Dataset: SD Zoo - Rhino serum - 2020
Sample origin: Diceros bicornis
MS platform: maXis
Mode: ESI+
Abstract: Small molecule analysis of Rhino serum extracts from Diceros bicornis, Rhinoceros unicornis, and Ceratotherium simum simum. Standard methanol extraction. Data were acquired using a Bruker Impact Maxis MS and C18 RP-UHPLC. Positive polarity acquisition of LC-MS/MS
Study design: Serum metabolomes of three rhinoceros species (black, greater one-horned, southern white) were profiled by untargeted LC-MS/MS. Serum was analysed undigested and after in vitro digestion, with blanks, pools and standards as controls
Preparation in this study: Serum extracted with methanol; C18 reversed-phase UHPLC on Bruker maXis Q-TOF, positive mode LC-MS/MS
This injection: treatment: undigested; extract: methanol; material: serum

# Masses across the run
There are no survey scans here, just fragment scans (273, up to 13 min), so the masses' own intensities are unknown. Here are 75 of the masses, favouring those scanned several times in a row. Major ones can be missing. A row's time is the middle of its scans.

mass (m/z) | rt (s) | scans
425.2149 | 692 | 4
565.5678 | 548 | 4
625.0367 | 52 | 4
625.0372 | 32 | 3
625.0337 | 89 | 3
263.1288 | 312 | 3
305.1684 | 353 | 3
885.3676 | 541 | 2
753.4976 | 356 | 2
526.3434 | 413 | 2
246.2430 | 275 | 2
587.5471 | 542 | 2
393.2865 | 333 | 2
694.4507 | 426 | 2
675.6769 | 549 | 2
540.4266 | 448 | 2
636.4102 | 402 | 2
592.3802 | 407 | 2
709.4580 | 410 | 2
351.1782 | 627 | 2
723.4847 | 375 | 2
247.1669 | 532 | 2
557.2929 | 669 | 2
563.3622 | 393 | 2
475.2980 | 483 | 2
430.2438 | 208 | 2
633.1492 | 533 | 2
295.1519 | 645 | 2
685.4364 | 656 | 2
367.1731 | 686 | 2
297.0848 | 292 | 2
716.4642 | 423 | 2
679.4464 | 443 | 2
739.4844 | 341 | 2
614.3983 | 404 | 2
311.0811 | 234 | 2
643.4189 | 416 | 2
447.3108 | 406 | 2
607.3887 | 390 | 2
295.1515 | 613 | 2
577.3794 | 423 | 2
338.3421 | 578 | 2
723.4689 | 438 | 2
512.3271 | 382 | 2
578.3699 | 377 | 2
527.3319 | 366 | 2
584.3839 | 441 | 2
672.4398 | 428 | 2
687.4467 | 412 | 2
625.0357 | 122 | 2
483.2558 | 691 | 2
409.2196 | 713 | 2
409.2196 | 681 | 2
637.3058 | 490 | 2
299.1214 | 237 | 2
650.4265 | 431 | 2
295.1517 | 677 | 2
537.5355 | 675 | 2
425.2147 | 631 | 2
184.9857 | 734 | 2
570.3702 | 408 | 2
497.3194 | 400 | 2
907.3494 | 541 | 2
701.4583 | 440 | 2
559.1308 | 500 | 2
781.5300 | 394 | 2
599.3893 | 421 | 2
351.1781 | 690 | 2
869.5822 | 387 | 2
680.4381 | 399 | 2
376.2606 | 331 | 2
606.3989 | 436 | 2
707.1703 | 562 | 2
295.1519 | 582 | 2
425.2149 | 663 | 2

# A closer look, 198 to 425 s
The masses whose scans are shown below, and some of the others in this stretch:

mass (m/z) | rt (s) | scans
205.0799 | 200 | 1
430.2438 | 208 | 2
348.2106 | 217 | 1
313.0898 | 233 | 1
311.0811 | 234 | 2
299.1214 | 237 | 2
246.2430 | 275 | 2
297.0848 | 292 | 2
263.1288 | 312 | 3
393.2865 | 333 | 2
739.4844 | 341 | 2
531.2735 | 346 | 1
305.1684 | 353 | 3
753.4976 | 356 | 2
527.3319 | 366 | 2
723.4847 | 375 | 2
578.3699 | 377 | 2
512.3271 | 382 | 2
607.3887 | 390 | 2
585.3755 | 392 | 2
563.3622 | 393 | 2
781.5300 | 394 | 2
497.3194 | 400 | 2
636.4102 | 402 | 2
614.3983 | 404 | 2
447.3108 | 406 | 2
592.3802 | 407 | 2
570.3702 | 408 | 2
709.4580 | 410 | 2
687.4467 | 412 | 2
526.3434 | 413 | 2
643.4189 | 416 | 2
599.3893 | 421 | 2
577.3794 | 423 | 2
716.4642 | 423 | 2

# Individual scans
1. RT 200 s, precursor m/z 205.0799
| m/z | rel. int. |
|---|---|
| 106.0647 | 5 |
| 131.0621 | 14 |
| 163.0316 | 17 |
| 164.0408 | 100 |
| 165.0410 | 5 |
Likely formula C11H12N2S ([M+H]+, ion C11H13N2S+). Estimated probability 0.76.
Fragment ions:
164.0408: C8H8N2S+•
163.0316: C8H7N2S+ (loss of C3H6)
106.0647: C7H8N+ (loss of C4H5NS)
Candidates for C11H12N2S [M+H]+, with the chance of each:
1-methyl-2-prop-2-enylsulfanylbenzimidazole, C=CCSc1nc2ccccc2n1C (0.21)
not listed (0.79)

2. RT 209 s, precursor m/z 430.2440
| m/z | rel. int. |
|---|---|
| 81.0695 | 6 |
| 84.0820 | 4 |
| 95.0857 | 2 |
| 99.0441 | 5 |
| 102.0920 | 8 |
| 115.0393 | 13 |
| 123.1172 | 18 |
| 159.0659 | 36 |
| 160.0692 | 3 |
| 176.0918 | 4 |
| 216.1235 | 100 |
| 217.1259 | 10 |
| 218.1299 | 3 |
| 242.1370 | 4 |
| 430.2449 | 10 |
[M+H]+ of C21H35NO8, probably COC(=O)CCC(=O)OCCN1C(C)(C)CC(OC(=O)CCC(=O)OC)CC1(C)C. Estimated probability 0.78.
Fragment ions:
430.2449: precursor
216.1235: C10H18NO4+
176.0918: C7H14NO4+
159.0659: C7H11O4+ (piece *CCOC(=O)CCC(=O)OC)
123.1172: C9H15+
115.0393: C5H7O3+ (piece *C(=O)CCC(=O)OC)
102.0920: C5H12NO+
99.0441: C5H7O2+
84.0820: C5H10N+ tetrahydropyridinium (piperidine type)
81.0695: C6H9+
Candidates for C21H35NO8 [M+H]+, with the chance of each:
COC(=O)CCC(=O)OCCN1C(C)(C)CC(OC(=O)CCC(=O)OC)CC1(C)C (0.78)
not listed (0.22)

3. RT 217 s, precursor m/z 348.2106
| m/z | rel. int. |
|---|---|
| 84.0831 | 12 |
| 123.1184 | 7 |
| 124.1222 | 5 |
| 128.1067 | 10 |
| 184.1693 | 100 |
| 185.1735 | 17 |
Formula candidates: C19H30N3OS+ 0.10. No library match.

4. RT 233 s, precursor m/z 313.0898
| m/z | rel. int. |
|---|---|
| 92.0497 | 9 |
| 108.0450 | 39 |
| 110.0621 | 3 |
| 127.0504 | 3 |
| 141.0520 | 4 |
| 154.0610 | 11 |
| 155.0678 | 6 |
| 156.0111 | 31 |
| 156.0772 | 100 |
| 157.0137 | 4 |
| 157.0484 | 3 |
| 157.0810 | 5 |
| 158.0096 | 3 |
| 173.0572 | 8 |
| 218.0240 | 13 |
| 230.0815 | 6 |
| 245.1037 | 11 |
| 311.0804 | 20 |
Small ions: 108.0450 C6H6NO+, 92.0497 C6H6N+. No confident formula. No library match.

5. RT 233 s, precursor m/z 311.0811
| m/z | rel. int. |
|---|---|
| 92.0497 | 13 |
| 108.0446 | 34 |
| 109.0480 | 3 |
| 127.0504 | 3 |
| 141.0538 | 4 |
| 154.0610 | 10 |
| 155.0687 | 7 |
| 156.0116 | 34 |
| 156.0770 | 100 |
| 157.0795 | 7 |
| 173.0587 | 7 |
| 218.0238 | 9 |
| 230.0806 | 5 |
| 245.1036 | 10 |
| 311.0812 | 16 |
[M+H]+ of C12H14N4O4S, probably Sulfadimethoxine, COc1cc(NS(=O)(=O)c2ccc(N)cc2)nc(OC)n1. Estimated probability 0.79. Class: Benzene and substituted derivatives.
Fragment ions:
311.0812: precursor
245.1036: C12H13N4O2+ (loss of H2O2S)
218.0238: C6H8N3O4S+ (piece *S(=O)(=O)Nc1cc(OC)nc(OC)n1)
156.0770: C6H10N3O2+ (piece *Nc1cc(OC)nc(OC)n1)
156.0116: C6H6NO2S+ (piece *S(=O)(=O)c1ccc(N)cc1)
154.0610: C6H8N3O2+ (piece *Nc1cc(OC)nc(OC)n1)
108.0446: C6H6NO+
92.0497: C6H6N+ (piece *c1ccc(N)cc1)
Candidates for C12H14N4O4S [M+H]+, with the chance of each:
Sulfadimethoxine, COc1cc(NS(=O)(=O)c2ccc(N)cc2)nc(OC)n1 (0.79)
sulphamoprine, COc1cc(OC)nc(NS(=O)(=O)c2ccc(N)cc2)n1 (0.09)
Sulfadoxine, COc1ncnc(NS(=O)(=O)c2ccc(N)cc2)c1OC (0.05)
not listed (0.07)

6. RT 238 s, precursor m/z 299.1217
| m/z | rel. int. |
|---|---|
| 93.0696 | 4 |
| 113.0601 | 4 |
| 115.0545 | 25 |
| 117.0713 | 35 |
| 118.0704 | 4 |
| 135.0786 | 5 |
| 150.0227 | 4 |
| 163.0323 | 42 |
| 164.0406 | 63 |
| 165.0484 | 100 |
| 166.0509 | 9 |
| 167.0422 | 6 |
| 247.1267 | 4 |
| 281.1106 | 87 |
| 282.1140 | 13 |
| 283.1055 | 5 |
[M+H]+ of C17H18N2OS; best candidate, uncertain: Cc1ccc2nc(SCC(C)(O)c3ccccc3)[nH]c2c1. Estimated probability 0.64.
Fragment ions:
281.1106: C17H17N2S+ (loss of H2O)
165.0484: C8H9N2S+ (loss of C9H10O)
164.0406: C8H8N2S+•
163.0323: C8H7N2S+ (loss of C9H12O)
115.0545: C9H7+ (loss of C8H12N2OS)
Candidates for C17H18N2OS [M+H]+, with the chance of each:
Cc1ccc2nc(SCC(C)(O)c3ccccc3)[nH]c2c1 (0.64)
not listed (0.36)

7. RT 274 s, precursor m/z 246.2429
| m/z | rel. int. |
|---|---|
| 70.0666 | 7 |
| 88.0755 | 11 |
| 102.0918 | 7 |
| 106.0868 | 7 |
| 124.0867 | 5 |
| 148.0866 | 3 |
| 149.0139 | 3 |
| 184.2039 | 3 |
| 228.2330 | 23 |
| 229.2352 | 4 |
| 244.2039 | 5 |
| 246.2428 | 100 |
Ion formula C14H32NO2+; adduct and structure open. This scan alone may not settle the call. Estimated probability 0.98.
Fragment ions:
246.2428: precursor
228.2330: C14H30NO+ (loss of H2O)

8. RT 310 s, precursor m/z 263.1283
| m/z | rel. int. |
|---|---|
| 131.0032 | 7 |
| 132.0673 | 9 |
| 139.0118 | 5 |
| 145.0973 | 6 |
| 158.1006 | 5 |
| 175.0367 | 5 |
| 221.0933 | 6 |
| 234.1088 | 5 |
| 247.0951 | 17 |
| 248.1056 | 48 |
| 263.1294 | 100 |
Ion formula probably C15H19O4+. This scan alone may not settle the call. Estimated probability 0.81.
Fragment ions:
263.1294: precursor
248.1056: C14H16O4+•
247.0951: C14H15O4+ (loss of CH4)

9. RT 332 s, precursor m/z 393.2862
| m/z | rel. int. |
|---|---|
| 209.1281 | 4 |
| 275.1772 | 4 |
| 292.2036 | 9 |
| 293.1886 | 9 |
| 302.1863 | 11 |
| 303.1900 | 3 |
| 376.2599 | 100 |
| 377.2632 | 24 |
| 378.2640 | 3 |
[M+NH4]+ of C21H33N3O3; best candidate, uncertain: CC(C)(C)C(=O)Nc1cc(NC(=O)C(C)(C)C)cc(NC(=O)C(C)(C)C)c1. Estimated probability 0.67.
Fragment ions:
376.2599: C21H34N3O3+ (loss of NH3)
302.1863: C19H26O3+•
275.1772: C16H23N2O2+ (loss of C5H14N2O)
Candidates for C21H33N3O3 [M+NH4]+, with the chance of each:
CC(C)(C)C(=O)Nc1cc(NC(=O)C(C)(C)C)cc(NC(=O)C(C)(C)C)c1 (0.67)
N-[3,5-bis(2-methylbutanoylamino)phenyl]-2-methylbutanamide, CCC(C)C(=O)Nc1cc(NC(=O)C(C)CC)cc(NC(=O)C(C)CC)c1 (0.05)
not listed (0.28)

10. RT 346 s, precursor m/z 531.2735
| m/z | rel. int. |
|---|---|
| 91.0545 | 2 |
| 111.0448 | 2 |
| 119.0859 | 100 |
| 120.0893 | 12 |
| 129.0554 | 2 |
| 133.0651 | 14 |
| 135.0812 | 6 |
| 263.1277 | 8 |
Small ions: 135.0812 C9H11O+, 119.0859 C9H11+. Formula candidates: C25H43N2O8S+ 0.09. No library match.

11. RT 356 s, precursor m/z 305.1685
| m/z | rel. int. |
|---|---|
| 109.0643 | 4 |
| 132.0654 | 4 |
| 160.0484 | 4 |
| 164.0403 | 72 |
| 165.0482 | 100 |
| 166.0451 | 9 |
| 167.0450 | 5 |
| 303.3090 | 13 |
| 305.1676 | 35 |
Formula candidates: C17H25N2OS+ 0.32. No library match.

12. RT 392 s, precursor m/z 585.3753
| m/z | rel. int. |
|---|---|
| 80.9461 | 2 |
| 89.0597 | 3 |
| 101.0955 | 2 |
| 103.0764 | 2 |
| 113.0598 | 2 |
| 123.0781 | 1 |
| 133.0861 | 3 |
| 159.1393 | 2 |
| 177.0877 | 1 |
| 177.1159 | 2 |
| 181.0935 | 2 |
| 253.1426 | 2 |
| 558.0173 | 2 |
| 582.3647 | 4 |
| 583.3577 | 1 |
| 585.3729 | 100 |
Ion formula probably C28H58O10P+. This scan alone may not settle the call.

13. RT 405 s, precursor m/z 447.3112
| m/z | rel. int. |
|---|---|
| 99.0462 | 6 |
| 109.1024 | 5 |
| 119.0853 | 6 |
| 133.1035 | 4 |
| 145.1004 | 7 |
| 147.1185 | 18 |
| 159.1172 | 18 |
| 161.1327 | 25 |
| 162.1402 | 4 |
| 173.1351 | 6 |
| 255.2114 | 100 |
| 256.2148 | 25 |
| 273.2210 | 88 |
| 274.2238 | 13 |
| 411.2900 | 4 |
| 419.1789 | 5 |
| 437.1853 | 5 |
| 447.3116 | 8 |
Likely formula C27H42O5 ([M+H]+, ion C27H43O5+). This scan alone may not settle the call. Estimated probability 0.87.
Fragment ions:
273.2210: C19H29O+ (loss of C8H14O4)
255.2114: C19H27+ (loss of C8H16O5)
161.1327: C12H17+
159.1172: C12H15+
145.1004: C11H13+
119.0853: C9H11+
Candidates for C27H42O5 [M+H]+, with the chance of each:
CC1COC2(OC3CC4C5CCC6CC(O)CCC6(C)C5CCC4(C)C3C2C)C(O)C1=O (0.09)
CC1C2C(CC3C4CCC5CC(O)CCC5(C)C4CCC32C)OC12CCC(C(=O)O)CO2 (in silico) (0.06)
not listed (0.85)

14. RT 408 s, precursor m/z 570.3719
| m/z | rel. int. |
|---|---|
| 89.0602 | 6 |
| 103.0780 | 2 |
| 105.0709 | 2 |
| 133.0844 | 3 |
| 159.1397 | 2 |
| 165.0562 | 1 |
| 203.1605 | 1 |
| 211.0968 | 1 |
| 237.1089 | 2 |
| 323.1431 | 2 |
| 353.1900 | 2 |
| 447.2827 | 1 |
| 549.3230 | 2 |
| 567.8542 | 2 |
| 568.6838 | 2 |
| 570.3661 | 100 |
Small ions: 105.0709 C8H9+, 89.0602 C4H9O2+. Often a marker: 89.0602 (polyethylene glycol unit); isomers are possible. No confident formula. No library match.

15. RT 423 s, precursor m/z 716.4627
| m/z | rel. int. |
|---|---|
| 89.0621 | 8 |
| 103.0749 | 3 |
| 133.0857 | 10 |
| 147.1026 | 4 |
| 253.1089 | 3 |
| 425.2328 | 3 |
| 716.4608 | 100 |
[M+NH4]+ of C34H66O12S; a weak lead is CCCCCCCCC=CCCCCCCCCOCCOCCOCCOCCOCCOCCOCCOC(=O)CS(=O)(=O)O or something close to it. Estimated probability 0.61.
Fragment ions:
716.4608: precursor
253.1089: C13H17O5+
147.1026: C7H15O3+
133.0857: C6H13O3+
103.0749: C5H11O2+

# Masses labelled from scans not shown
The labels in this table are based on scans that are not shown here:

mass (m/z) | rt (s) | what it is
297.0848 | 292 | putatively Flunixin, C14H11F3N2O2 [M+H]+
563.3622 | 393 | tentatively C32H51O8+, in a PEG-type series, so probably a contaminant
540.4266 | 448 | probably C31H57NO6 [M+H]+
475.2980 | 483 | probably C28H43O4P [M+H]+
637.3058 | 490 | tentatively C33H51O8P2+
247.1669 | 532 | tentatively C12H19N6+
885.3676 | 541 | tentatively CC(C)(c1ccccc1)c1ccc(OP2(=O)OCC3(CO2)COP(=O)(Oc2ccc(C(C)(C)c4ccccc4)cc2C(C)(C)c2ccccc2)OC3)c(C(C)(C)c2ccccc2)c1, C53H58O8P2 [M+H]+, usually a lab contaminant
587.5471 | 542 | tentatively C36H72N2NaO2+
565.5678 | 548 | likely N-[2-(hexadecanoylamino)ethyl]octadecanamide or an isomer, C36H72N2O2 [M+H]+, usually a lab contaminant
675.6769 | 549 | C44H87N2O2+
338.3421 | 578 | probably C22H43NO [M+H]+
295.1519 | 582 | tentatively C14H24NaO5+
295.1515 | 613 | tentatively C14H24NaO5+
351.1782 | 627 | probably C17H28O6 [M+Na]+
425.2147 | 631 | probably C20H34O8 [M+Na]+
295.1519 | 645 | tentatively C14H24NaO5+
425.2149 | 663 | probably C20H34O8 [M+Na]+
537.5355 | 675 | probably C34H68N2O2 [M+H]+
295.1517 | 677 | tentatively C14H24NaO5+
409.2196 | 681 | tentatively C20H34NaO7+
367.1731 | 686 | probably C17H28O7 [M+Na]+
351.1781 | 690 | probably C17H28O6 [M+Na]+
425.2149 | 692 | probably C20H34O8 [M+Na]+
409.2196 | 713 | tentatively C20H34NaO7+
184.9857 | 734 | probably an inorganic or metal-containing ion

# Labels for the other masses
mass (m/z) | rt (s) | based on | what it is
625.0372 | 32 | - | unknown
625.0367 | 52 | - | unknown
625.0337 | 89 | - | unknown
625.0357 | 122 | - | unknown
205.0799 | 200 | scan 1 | probably C11H12N2S [M+H]+
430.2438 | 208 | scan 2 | likely COC(=O)CCC(=O)OCCN1C(C)(C)CC(OC(=O)CCC(=O)OC)CC1(C)C, C21H35NO8 [M+H]+, usually a lab contaminant
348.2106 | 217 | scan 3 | unknown
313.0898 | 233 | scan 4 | unknown
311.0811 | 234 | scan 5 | likely Sulfadimethoxine, C12H14N4O4S [M+H]+, often an added standard
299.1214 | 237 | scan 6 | tentatively Cc1ccc2nc(SCC(C)(O)c3ccccc3)[nH]c2c1, C17H18N2OS [M+H]+
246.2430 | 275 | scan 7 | probably C14H32NO2+
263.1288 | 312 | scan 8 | tentatively C15H19O4+
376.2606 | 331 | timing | probably [M+H]+ of the molecule that gives 393.2865 (C21H33N3O3), usually a lab contaminant
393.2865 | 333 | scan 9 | tentatively CC(C)(C)C(=O)Nc1cc(NC(=O)C(C)(C)C)cc(NC(=O)C(C)(C)C)c1, C21H33N3O3 [M+NH4]+, usually a lab contaminant
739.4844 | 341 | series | likely a PEG-type polymer or detergent, in a series 44.026 Da apart in neutral mass
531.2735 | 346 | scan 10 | unknown
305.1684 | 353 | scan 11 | unknown
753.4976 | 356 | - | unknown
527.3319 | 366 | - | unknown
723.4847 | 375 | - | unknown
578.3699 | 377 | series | likely a PEG-type polymer or detergent, in a series 44.026 Da apart in neutral mass
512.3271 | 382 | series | likely a PEG-type polymer or detergent, in a series 44.026 Da apart in neutral mass
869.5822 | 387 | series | likely a PEG-type polymer or detergent, in a series 44.026 Da apart in neutral mass
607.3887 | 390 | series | likely a PEG-type polymer or detergent, in a series 44.026 Da apart in neutral mass
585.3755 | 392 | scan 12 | tentatively C28H58O10P+, in a PEG-type series, so probably a contaminant
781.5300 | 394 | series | likely a PEG-type polymer or detergent, in a series 44.026 Da apart in neutral mass
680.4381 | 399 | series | likely a PEG-type polymer or detergent, in a series 44.026 Da apart in neutral mass
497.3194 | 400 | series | likely a PEG-type polymer or detergent, in a series 44.026 Da apart in neutral mass
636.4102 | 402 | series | likely a PEG-type polymer or detergent, in a series 44.026 Da apart in neutral mass
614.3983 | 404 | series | likely a PEG-type polymer or detergent, in a series 44.026 Da apart in neutral mass
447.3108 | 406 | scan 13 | probably C27H42O5 [M+H]+
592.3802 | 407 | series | likely a PEG-type polymer or detergent, in a series 44.026 Da apart in neutral mass
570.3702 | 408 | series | likely a PEG-type polymer or detergent, in a series 44.026 Da apart in neutral mass
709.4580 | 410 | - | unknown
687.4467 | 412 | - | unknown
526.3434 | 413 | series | likely a PEG-type polymer or detergent, in a series 44.026 Da apart in neutral mass
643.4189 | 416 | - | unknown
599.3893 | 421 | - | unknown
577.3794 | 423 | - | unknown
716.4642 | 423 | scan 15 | tentatively CCCCCCCCC=CCCCCCCCCOCCOCCOCCOCCOCCOCCOCCOC(=O)CS(=O)(=O)O or an isomer, C34H66O12S [M+NH4]+, usually a lab contaminant
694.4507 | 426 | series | likely a PEG-type polymer or detergent, in a series 44.026 Da apart in neutral mass
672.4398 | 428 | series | likely a PEG-type polymer or detergent, in a series 44.026 Da apart in neutral mass
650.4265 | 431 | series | likely a PEG-type polymer or detergent, in a series 44.026 Da apart in neutral mass
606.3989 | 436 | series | likely a PEG-type polymer or detergent, in a series 44.026 Da apart in neutral mass
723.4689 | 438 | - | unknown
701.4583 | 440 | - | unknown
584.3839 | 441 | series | likely a PEG-type polymer or detergent, in a series 44.026 Da apart in neutral mass
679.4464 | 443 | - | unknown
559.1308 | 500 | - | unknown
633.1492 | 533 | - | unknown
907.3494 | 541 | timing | probably [M+Na]+ of the molecule that gives 885.3676 (C53H58O8P2), usually a lab contaminant
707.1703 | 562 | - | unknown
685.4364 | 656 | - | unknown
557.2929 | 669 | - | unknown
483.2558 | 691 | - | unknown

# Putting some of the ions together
- At 333 s, 2 masses probably come from one molecule, tentatively CC(C)(C)C(=O)Nc1cc(NC(=O)C(C)(C)C)cc(NC(=O)C(C)(C)C)c1 (C21H33N3O3), usually a lab contaminant: 393.2865 [M+NH4]+ and 376.2606 [M+H]+.
- At 541 s, 2 masses probably come from one molecule, tentatively CC(C)(c1ccccc1)c1ccc(OP2(=O)OCC3(CO2)COP(=O)(Oc2ccc(C(C)(C)c4ccccc4)cc2C(C)(C)c2ccccc2)OC3)c(C(C)(C)c2ccccc2)c1 (C53H58O8P2), usually a lab contaminant: 885.3676 [M+H]+ and 907.3494 [M+Na]+.